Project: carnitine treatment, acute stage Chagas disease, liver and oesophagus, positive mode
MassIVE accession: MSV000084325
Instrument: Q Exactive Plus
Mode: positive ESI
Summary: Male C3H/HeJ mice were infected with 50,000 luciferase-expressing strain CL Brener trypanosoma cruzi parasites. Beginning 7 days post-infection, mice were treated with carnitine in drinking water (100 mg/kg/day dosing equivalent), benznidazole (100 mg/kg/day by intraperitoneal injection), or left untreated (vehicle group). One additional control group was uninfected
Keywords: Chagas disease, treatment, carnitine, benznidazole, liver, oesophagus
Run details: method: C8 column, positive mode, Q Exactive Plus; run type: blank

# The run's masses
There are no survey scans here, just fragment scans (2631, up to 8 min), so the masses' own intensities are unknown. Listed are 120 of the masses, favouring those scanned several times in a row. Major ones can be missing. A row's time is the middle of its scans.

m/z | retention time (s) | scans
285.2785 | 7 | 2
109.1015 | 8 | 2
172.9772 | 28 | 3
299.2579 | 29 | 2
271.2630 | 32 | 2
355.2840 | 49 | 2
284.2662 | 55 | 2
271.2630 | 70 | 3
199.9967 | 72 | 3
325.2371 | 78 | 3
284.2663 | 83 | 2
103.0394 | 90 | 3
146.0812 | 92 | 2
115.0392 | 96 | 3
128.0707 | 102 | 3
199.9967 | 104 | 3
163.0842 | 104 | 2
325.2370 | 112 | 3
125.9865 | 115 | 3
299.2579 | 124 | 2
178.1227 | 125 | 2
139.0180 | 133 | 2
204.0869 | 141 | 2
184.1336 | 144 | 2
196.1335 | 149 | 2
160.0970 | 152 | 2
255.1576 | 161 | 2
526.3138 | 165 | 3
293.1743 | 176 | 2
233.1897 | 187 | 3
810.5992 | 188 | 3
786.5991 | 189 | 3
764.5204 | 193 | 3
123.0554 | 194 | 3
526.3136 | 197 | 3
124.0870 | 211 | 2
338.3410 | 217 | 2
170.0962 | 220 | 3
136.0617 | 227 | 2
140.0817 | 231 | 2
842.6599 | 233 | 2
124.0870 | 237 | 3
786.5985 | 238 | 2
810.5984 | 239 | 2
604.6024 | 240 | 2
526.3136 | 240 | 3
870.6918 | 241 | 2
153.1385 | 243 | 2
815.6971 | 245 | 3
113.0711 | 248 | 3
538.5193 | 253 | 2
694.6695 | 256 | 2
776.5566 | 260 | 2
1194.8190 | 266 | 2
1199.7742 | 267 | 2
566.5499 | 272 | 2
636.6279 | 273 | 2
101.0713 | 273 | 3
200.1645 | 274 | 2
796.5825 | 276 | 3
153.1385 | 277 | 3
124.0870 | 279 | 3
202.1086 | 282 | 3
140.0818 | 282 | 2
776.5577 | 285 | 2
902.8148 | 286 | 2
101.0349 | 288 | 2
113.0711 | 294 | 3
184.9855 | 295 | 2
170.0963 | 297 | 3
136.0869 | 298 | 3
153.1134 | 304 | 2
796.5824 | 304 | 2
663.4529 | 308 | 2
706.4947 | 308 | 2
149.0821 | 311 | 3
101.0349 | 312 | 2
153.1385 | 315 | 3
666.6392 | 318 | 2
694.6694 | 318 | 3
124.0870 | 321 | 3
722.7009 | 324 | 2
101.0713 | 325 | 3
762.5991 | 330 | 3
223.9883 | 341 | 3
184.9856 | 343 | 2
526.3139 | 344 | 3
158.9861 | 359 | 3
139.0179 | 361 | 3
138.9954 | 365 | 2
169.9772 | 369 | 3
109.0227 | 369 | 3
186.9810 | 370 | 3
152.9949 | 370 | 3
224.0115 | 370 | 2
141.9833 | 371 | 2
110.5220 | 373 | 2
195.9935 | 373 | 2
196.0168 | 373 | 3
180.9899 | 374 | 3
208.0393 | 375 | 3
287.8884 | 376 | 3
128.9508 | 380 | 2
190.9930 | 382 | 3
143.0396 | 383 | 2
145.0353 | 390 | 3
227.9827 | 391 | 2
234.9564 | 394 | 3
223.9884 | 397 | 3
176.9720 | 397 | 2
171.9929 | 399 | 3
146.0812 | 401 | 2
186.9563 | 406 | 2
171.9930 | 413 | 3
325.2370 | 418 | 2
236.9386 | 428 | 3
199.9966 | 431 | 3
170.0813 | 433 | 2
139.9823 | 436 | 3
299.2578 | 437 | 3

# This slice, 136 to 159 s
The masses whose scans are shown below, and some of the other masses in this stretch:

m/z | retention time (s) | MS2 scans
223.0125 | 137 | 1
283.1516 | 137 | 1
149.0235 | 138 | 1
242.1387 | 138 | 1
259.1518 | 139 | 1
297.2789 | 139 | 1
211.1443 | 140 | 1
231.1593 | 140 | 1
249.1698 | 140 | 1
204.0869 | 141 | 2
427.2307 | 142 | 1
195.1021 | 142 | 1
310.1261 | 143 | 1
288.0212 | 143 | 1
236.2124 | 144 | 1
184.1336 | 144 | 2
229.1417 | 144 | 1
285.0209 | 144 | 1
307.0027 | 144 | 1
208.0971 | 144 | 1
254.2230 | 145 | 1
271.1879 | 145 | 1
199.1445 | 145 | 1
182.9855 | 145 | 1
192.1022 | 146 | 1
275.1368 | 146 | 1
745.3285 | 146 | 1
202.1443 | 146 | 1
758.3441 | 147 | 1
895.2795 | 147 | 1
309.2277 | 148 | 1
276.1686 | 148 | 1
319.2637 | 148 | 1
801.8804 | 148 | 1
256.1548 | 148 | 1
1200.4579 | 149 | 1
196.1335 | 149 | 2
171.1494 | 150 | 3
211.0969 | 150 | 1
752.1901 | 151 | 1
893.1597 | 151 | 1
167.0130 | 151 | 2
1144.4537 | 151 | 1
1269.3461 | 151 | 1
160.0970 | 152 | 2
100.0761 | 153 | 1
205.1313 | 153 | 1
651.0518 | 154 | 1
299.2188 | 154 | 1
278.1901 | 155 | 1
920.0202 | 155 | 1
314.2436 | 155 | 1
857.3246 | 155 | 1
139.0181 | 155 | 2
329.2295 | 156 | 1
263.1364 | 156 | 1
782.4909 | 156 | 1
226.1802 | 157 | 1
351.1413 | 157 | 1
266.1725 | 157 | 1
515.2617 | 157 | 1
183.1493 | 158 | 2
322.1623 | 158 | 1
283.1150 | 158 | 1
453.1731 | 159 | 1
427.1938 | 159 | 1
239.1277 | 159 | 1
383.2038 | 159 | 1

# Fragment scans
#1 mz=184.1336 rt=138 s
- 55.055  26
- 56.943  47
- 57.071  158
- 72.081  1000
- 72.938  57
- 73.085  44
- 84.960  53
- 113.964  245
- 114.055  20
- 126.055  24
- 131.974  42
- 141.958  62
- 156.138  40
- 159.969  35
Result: Composition C10H18NO2+; not identified further.
Peak assignments:
- 57.071 C4H9+
- 72.081 C4H10N+
- 156.138 C9H18NO+ (CO lost)

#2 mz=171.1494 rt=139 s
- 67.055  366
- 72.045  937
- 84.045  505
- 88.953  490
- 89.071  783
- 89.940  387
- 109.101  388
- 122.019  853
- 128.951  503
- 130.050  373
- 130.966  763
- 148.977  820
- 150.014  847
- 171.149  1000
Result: Tentatively 3-Cyclohexyl-1,1-dimethylurea, CN(C)C(=O)NC1CCCCC1 or a related isomer (C9H18N2O, [M+H]+).

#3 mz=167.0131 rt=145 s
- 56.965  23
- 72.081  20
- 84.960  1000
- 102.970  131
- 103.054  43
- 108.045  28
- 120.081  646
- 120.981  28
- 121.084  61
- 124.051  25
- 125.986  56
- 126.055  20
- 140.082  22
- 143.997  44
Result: Probably not a sample metabolite as such: calcium adduct ion, CaC5H7N2O2+.

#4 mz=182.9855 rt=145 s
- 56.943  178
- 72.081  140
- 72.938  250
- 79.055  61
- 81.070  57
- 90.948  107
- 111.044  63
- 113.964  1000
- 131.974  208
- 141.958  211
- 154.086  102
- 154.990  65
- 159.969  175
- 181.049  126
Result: Probably not a sample metabolite as such: iron adduct ion, FeC5H7N2O2+.

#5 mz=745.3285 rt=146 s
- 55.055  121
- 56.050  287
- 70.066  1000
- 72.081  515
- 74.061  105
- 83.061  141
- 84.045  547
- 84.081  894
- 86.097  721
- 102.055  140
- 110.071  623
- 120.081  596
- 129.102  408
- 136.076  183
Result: Fragments with one fitting formula: 136.076 C8H10NO+, 129.102 C6H13N2O+, 120.081 C8H10N+, 110.071 C5H8N3+, 102.055 C4H8NO2+, 86.097 C5H12N+, 84.081 C5H10N+, 84.045 C4H6NO+, 83.061 C4H7N2+, 74.061 C3H8NO+, 72.081 C4H10N+, 70.066 C4H8N+, 56.050 C3H6N+, 55.055 C4H7+. Commonly read as 136.076 (tyrosine immonium), 120.081 (phenylalanine immonium), 110.071 (histidine immonium), though other structures fit.

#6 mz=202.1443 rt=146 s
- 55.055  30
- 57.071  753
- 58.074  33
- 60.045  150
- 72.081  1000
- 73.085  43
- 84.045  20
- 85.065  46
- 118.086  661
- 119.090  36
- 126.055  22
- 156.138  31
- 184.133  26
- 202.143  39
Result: Likely formula C10H19NO3 ([M+H]+, ion C10H20NO3+).
Chance of each structure for C10H19NO3 [M+H]+:
- 3-methyl-2-(2-methylbutanoylamino)butanoic acid, CCC(C)C(=O)NC(C(=O)O)C(C)C (in silico), p=0.07
- CC(C)CC(=O)NC(C(=O)O)C(C)C, p=0.04
- not listed, p=0.89
Peak assignments:
- 57.071 C4H9+
- 60.045 C2H6NO+
- 72.081 C4H10N+
- 85.065 C5H9O+
- 118.086 C5H12NO2+ (C5H8O lost)
- 202.143 precursor

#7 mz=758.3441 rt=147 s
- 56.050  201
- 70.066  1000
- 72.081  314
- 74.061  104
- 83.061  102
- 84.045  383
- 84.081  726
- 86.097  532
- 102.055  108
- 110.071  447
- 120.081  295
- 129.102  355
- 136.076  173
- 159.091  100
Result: Fragments with one fitting formula: 159.091 C10H11N2+, 136.076 C8H10NO+, 129.102 C6H13N2O+, 120.081 C8H10N+, 110.071 C5H8N3+, 102.055 C4H8NO2+, 86.097 C5H12N+, 84.081 C5H10N+, 84.045 C4H6NO+, 83.061 C4H7N2+, 74.061 C3H8NO+, 72.081 C4H10N+, 70.066 C4H8N+, 56.050 C3H6N+. Commonly read as 136.076 (tyrosine immonium), 120.081 (phenylalanine immonium), 110.071 (histidine immonium), though other structures fit.

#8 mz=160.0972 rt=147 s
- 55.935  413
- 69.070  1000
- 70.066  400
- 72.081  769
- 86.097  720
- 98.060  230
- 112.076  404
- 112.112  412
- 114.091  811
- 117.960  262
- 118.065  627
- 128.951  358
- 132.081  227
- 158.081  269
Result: Tentative composition C7H14NO3+.
Peak assignments:
- 69.070 C5H9+ (C2H5NO3 lost)
- 70.066 C4H8N+ (C3H6O3 lost)
- 72.081 C4H10N+ (C3H4O3 lost)
- 86.097 C5H12N+ (C2H2O3 lost)
- 98.060 C5H8NO+ (C2H6O2 lost)
- 112.076 C6H10NO+ (CH4O2 lost)
- 114.091 C6H12NO+ (CH2O2 lost)

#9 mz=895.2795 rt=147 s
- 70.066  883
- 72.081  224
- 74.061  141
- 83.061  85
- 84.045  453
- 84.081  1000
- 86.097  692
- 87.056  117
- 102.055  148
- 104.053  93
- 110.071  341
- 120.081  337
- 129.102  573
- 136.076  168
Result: Fragments with one fitting formula: 136.076 C8H10NO+, 129.102 C6H13N2O+, 120.081 C8H10N+, 110.071 C5H8N3+, 102.055 C4H8NO2+, 87.056 C3H7N2O+, 86.097 C5H12N+, 84.081 C5H10N+, 84.045 C4H6NO+, 83.061 C4H7N2+, 74.061 C3H8NO+, 72.081 C4H10N+, 70.066 C4H8N+. Commonly read as 136.076 (tyrosine immonium), 120.081 (phenylalanine immonium), 110.071 (histidine immonium), though other structures fit.

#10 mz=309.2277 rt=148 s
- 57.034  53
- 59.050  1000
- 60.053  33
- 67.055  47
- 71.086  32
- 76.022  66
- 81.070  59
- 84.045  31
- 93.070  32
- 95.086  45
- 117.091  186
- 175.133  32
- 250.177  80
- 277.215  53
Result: Likely formula C15H32O6 ([M+H]+, ion C15H33O6+).
Chance of each structure for C15H32O6 [M+H]+:
- PPG (5), CC(O)COC(C)COC(C)COC(C)COC(C)CO, p=0.28
- CC(O)COCC(C)OC(C)COCC(C)OC(C)CO, p=0.08
- CC(O)COC(C)COCC(C)OCC(C)OCC(C)O, p=0.04
- OCCCOCCCOCCCOCCCOCCCO, p=0.03
- not listed, p=0.57
Peak assignments:
- 57.034 C3H5O+
- 59.050 C3H7O+
- 67.055 C5H7+
- 81.070 C6H9+
- 95.086 C7H11+
- 117.091 C6H13O2+

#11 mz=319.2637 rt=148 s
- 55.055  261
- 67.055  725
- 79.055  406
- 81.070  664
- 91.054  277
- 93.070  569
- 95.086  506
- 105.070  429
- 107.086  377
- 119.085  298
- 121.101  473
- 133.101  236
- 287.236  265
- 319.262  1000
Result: A weak lead: FA 20:3;O methyl ester, C21H36O3, [M+H-H2O]+.
Peak assignments:
- 55.055 C4H7+
- 67.055 C5H7+
- 79.055 C6H7+
- 81.070 C6H9+
- 91.054 C7H7+
- 93.070 C7H9+
- 95.086 C7H11+
- 105.070 C8H9+
- 107.086 C8H11+
- 119.085 C9H11+
- 121.101 C9H13+
- 133.101 C10H13+
- 319.262 precursor

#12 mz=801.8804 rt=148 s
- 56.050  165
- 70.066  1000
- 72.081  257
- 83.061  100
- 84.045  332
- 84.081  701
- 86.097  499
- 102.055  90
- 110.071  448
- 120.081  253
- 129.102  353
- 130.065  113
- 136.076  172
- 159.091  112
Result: Fragments with one fitting formula: 159.091 C10H11N2+, 130.065 C9H8N+, 129.102 C6H13N2O+, 120.081 C8H10N+, 110.071 C5H8N3+, 102.055 C4H8NO2+, 86.097 C5H12N+, 84.081 C5H10N+, 84.045 C4H6NO+, 83.061 C4H7N2+, 72.081 C4H10N+, 70.066 C4H8N+, 56.050 C3H6N+. Commonly read as 120.081 (phenylalanine immonium), 110.071 (histidine immonium), 86.097 (leucine or isoleucine immonium), though other structures fit.

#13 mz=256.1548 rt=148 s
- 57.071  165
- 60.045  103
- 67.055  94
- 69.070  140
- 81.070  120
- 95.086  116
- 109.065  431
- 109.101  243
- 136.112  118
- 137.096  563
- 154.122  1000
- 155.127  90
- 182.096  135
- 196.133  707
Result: Composition C13H22NO4+; not identified further.
Peak assignments:
- 57.071 C4H9+
- 60.045 C2H6NO+
- 67.055 C5H7+
- 69.070 C5H9+
- 81.070 C6H9+
- 95.086 C7H11+
- 109.065 C7H9O+
- 109.101 C8H13+
- 136.112 C9H14N+
- 137.096 C9H13O+
- 154.122 C9H16NO+
- 196.133 C11H18NO2+ (C2H4O2 lost)

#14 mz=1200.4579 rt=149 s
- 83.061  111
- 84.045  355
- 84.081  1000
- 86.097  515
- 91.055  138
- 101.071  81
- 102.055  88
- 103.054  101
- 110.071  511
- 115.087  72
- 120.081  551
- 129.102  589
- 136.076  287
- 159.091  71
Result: Fragments with one fitting formula: 159.091 C10H11N2+, 136.076 C8H10NO+, 129.102 C6H13N2O+, 120.081 C8H10N+, 115.087 C5H11N2O+, 110.071 C5H8N3+, 103.054 C8H7+, 102.055 C4H8NO2+, 101.071 C4H9N2O+, 91.055 C7H7+, 86.097 C5H12N+, 84.081 C5H10N+, 84.045 C4H6NO+, 83.061 C4H7N2+. Commonly read as 136.076 (tyrosine immonium), 120.081 (phenylalanine immonium), 110.071 (histidine immonium), though other structures fit.

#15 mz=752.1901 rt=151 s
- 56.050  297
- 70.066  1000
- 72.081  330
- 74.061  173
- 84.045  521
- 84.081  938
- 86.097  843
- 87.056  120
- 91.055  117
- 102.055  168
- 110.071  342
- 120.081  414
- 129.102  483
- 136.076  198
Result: Fragments with one fitting formula: 120.081 C8H10N+, 110.071 C5H8N3+, 102.055 C4H8NO2+, 91.055 C7H7+, 87.056 C3H7N2O+, 86.097 C5H12N+, 84.081 C5H10N+, 84.045 C4H6NO+, 74.061 C3H8NO+, 72.081 C4H10N+, 70.066 C4H8N+, 56.050 C3H6N+. Commonly read as 120.081 (phenylalanine immonium), 110.071 (histidine immonium), 86.097 (leucine or isoleucine immonium), though other structures fit.

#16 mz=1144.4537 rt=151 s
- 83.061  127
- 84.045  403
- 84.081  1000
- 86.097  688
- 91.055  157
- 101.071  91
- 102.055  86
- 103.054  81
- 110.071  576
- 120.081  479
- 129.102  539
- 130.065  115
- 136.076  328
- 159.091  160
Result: Fragments with one fitting formula: 159.091 C10H11N2+, 136.076 C8H10NO+, 130.065 C9H8N+, 129.102 C6H13N2O+, 120.081 C8H10N+, 110.071 C5H8N3+, 103.054 C8H7+, 102.055 C4H8NO2+, 101.071 C4H9N2O+, 91.055 C7H7+, 86.097 C5H12N+, 84.081 C5H10N+, 84.045 C4H6NO+, 83.061 C4H7N2+. Commonly read as 159.091 (tryptophan immonium), 136.076 (tyrosine immonium), 120.081 (phenylalanine immonium), though other structures fit.

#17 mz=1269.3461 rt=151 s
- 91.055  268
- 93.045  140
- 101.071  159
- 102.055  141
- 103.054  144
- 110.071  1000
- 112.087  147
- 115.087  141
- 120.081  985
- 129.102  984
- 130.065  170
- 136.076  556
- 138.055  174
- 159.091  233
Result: Fragments with one fitting formula: 138.055 C7H8NO2+, 136.076 C8H10NO+, 130.065 C9H8N+, 129.102 C6H13N2O+, 120.081 C8H10N+, 115.087 C5H11N2O+, 112.087 C5H10N3+, 110.071 C5H8N3+, 103.054 C8H7+, 102.055 C4H8NO2+, 101.071 C4H9N2O+, 93.045 C5H5N2+, 91.055 C7H7+. Commonly read as 136.076 (tyrosine immonium), 130.065 (indole methylene), 120.081 (phenylalanine immonium), though other structures fit.

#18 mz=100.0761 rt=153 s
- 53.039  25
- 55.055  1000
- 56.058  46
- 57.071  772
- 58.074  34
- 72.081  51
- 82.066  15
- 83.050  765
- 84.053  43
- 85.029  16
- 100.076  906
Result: Composition C5H10NO+; not identified further.
Peak assignments:
- 55.055 C4H7+ (CH3NO lost)
- 57.071 C4H9+ (HNCO lost)
- 72.081 C4H10N+ (CO lost)
- 83.050 C5H7O+ (NH3 lost)
- 100.076 precursor

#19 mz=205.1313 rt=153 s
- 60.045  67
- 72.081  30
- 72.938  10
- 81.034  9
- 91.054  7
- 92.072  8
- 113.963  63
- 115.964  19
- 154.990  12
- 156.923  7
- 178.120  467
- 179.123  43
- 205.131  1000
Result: Composition C10H18N2NaO+; not identified further.
Peak assignments:
- 60.045 C2H6NO+
- 72.081 C4H10N+
- 178.120 C9H17NNaO+ (HCN lost)
- 205.131 precursor

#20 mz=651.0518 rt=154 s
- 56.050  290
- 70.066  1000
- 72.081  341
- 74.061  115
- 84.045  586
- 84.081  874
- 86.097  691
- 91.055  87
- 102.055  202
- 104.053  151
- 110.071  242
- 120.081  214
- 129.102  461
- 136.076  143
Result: Fragments with one fitting formula: 136.076 C8H10NO+, 129.102 C6H13N2O+, 120.081 C8H10N+, 110.071 C5H8N3+, 102.055 C4H8NO2+, 91.055 C7H7+, 86.097 C5H12N+, 84.081 C5H10N+, 84.045 C4H6NO+, 74.061 C3H8NO+, 72.081 C4H10N+, 70.066 C4H8N+, 56.050 C3H6N+. Commonly read as 120.081 (phenylalanine immonium), 110.071 (histidine immonium), 84.081 (lysine or pipecolate immonium), though other structures fit.

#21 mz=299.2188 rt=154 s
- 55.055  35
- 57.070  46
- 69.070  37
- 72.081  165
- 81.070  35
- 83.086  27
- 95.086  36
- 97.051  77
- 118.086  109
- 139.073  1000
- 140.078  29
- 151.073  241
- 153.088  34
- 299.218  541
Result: Likely formula C13H26N6O2 ([M+H]+, ion C13H27N6O2+).
Chance of each structure for C13H26N6O2 [M+H]+:
- 2-N,4-N-bis(butoxymethyl)-1,3,5-triazine-2,4,6-triamine, CCCCOCNc1nc(N)nc(NCOCCCC)n1, p=0.42
- 2-N,2-N-bis(butoxymethyl)-1,3,5-triazine-2,4,6-triamine, CCCCOCN(COCCCC)c1nc(N)nc(N)n1, p=0.22
- not listed, p=0.36
Peak assignments:
- 57.070 C4H9+
- 72.081 C4H10N+
- 118.086 C5H12NO2+
- 299.218 precursor

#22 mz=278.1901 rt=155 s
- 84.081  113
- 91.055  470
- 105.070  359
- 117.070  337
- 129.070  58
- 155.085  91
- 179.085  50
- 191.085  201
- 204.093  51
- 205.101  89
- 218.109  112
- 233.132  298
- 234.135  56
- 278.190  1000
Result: Composition C20H24N+; not identified further. Likely class: Dibenzocycloheptenes.
Peak assignments:
- 84.081 C5H10N+
- 91.055 C7H7+
- 105.070 C8H9+
- 117.070 C9H9+
- 129.070 C10H9+
- 155.085 C12H11+
- 179.085 C14H11+ (C6H13N lost)
- 191.085 C15H11+ (C5H13N lost)
- 205.101 C16H13+ (C4H11N lost)
- 218.109 C17H14+•
- 233.132 C18H17+ (C2H7N lost)
- 278.190 precursor

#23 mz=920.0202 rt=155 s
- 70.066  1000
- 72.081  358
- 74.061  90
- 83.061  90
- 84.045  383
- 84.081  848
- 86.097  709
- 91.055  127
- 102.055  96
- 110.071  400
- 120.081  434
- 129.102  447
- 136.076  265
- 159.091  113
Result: Fragments with one fitting formula: 129.102 C6H13N2O+, 120.081 C8H10N+, 110.071 C5H8N3+, 102.055 C4H8NO2+, 91.055 C7H7+, 86.097 C5H12N+, 84.081 C5H10N+, 84.045 C4H6NO+, 83.061 C4H7N2+, 74.061 C3H8NO+, 72.081 C4H10N+, 70.066 C4H8N+. Commonly read as 120.081 (phenylalanine immonium), 110.071 (histidine immonium), 86.097 (leucine or isoleucine immonium), though other structures fit.

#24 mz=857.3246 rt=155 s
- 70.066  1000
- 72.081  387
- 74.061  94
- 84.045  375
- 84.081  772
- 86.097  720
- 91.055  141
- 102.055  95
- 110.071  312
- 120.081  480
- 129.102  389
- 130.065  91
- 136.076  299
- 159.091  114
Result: Fragments with one fitting formula: 159.091 C10H11N2+, 136.076 C8H10NO+, 130.065 C9H8N+, 129.102 C6H13N2O+, 120.081 C8H10N+, 110.071 C5H8N3+, 102.055 C4H8NO2+, 91.055 C7H7+, 86.097 C5H12N+, 84.081 C5H10N+, 84.045 C4H6NO+, 74.061 C3H8NO+, 72.081 C4H10N+, 70.066 C4H8N+. Commonly read as 136.076 (tyrosine immonium), 120.081 (phenylalanine immonium), 110.071 (histidine immonium), though other structures fit.

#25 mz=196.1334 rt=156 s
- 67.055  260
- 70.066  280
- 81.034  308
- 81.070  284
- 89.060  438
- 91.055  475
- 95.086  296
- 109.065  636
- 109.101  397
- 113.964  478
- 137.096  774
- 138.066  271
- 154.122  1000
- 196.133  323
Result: Tentative composition C11H18NO2+.
Peak assignments:
- 67.055 C5H7+
- 70.066 C4H8N+
- 81.034 C5H5O+
- 81.070 C6H9+
- 91.055 C7H7+
- 95.086 C7H11+
- 109.065 C7H9O+ (C4H9NO lost)
- 109.101 C8H13+ (C3H5NO2 lost)
- 137.096 C9H13O+ (C2H5NO lost)
- 154.122 C9H16NO+ (C2H2O lost)
- 196.133 precursor

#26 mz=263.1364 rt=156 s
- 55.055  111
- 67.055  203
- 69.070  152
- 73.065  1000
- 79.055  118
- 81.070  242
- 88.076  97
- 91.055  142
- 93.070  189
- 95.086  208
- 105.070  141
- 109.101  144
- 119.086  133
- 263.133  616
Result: Fragments with one fitting formula: 119.086 C9H11+, 109.101 C8H13+, 105.070 C8H9+, 95.086 C7H11+, 93.070 C7H9+, 91.055 C7H7+, 88.076 C4H10NO+, 81.070 C6H9+, 79.055 C6H7+, 73.065 C4H9O+, 69.070 C5H9+, 67.055 C5H7+, 55.055 C4H7+.

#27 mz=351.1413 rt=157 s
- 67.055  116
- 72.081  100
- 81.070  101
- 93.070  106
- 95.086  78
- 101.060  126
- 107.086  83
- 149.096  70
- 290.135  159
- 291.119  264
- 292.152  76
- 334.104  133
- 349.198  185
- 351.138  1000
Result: Fragments with one fitting formula: 107.086 C8H11+, 101.060 C5H9O2+, 95.086 C7H11+, 93.070 C7H9+, 81.070 C6H9+, 72.081 C4H10N+, 67.055 C5H7+.

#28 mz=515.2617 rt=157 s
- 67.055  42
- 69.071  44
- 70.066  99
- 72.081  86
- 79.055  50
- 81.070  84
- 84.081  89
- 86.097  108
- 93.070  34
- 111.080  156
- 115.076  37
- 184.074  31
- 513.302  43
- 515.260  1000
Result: Fragments with one fitting formula: 115.076 C6H11O2+, 111.080 C7H11O+, 93.070 C7H9+, 86.097 C5H12N+, 84.081 C5H10N+, 81.070 C6H9+, 79.055 C6H7+, 72.081 C4H10N+, 70.066 C4H8N+, 69.071 C5H9+, 67.055 C5H7+. Commonly read as 84.081 (lysine or pipecolate immonium), 70.066 (proline immonium), though other structures fit.

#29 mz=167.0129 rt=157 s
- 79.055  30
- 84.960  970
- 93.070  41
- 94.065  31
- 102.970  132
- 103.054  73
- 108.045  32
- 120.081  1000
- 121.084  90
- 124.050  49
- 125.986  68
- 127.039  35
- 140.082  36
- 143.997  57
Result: Probably not a sample metabolite as such: calcium adduct ion, CaC5H7N2O2+. This scan alone may not settle the call.

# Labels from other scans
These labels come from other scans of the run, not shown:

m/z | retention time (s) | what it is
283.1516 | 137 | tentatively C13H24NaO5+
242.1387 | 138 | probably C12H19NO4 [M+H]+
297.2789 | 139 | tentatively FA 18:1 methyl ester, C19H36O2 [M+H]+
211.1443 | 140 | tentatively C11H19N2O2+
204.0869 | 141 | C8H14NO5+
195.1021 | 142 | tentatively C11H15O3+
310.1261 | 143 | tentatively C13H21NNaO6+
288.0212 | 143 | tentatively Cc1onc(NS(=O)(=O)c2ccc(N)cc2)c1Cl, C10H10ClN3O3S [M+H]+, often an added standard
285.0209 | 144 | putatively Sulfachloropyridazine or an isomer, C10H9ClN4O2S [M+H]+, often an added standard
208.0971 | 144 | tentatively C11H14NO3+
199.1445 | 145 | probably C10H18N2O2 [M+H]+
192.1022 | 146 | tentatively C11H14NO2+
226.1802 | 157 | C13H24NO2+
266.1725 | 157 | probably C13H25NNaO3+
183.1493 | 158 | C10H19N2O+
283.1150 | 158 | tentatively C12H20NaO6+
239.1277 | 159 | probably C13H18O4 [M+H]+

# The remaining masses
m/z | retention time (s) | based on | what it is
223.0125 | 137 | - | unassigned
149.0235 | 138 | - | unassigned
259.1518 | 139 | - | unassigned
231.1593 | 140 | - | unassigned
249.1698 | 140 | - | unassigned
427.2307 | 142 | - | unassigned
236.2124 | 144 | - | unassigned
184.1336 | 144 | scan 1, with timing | probably [M+H-H2O]+ of the molecule that gives 202.1443 (C10H19NO3)
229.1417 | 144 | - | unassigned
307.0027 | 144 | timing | probably [M+Na]+ of the molecule that gives 285.0209 (putatively Sulfachloropyridazine or an isomer), often an added standard
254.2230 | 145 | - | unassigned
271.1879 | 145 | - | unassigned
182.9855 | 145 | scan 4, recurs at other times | probably an iron adduct ion (perhaps background, or a peak's tail)
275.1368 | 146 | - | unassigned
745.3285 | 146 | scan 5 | unassigned
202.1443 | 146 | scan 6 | probably C10H19NO3 [M+H]+
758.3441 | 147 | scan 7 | unassigned
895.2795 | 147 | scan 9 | unassigned
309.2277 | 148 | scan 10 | probably C15H32O6 [M+H]+
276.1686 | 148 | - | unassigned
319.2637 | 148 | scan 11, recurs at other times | tentatively FA 20:3;O methyl ester, C21H36O3 [M+H-H2O]+ (perhaps background, or a peak's tail)
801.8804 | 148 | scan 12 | unassigned
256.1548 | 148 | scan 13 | C13H22NO4+
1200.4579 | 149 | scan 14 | unassigned
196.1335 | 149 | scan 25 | tentatively C11H18NO2+
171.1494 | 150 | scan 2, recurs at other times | tentatively 3-Cyclohexyl-1,1-dimethylurea or an isomer, C9H18N2O [M+H]+ (perhaps background, or a peak's tail)
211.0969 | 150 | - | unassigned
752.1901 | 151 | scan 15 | unassigned
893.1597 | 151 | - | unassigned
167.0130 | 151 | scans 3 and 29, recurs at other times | probably a calcium adduct ion (perhaps background, or a peak's tail)
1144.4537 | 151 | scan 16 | unassigned
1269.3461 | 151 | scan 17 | unassigned
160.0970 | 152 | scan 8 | tentatively C7H14NO3+
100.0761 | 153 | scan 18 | C5H10NO+
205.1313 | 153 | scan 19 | C10H18N2NaO+
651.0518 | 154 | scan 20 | unassigned
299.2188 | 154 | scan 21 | probably C13H26N6O2 [M+H]+
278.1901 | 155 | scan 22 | C20H24N+
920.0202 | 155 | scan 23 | unassigned
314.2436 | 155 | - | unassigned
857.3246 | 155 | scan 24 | unassigned
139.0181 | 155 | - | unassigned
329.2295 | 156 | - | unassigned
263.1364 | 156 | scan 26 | unassigned
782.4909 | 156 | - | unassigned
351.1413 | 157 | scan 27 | unassigned
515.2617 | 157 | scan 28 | unassigned
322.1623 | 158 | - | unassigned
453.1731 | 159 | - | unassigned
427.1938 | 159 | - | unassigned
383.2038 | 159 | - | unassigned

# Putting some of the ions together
- At 144 s, 2 masses probably come from one molecule, putatively Sulfachloropyridazine or an isomer (C10H9ClN4O2S), often an added standard: 285.0209 [M+H]+ and 307.0027 [M+Na]+.
- At 146 s, 2 masses probably come from one molecule, C10H19NO3: 202.1443 [M+H]+ and 184.1336 [M+H-H2O]+.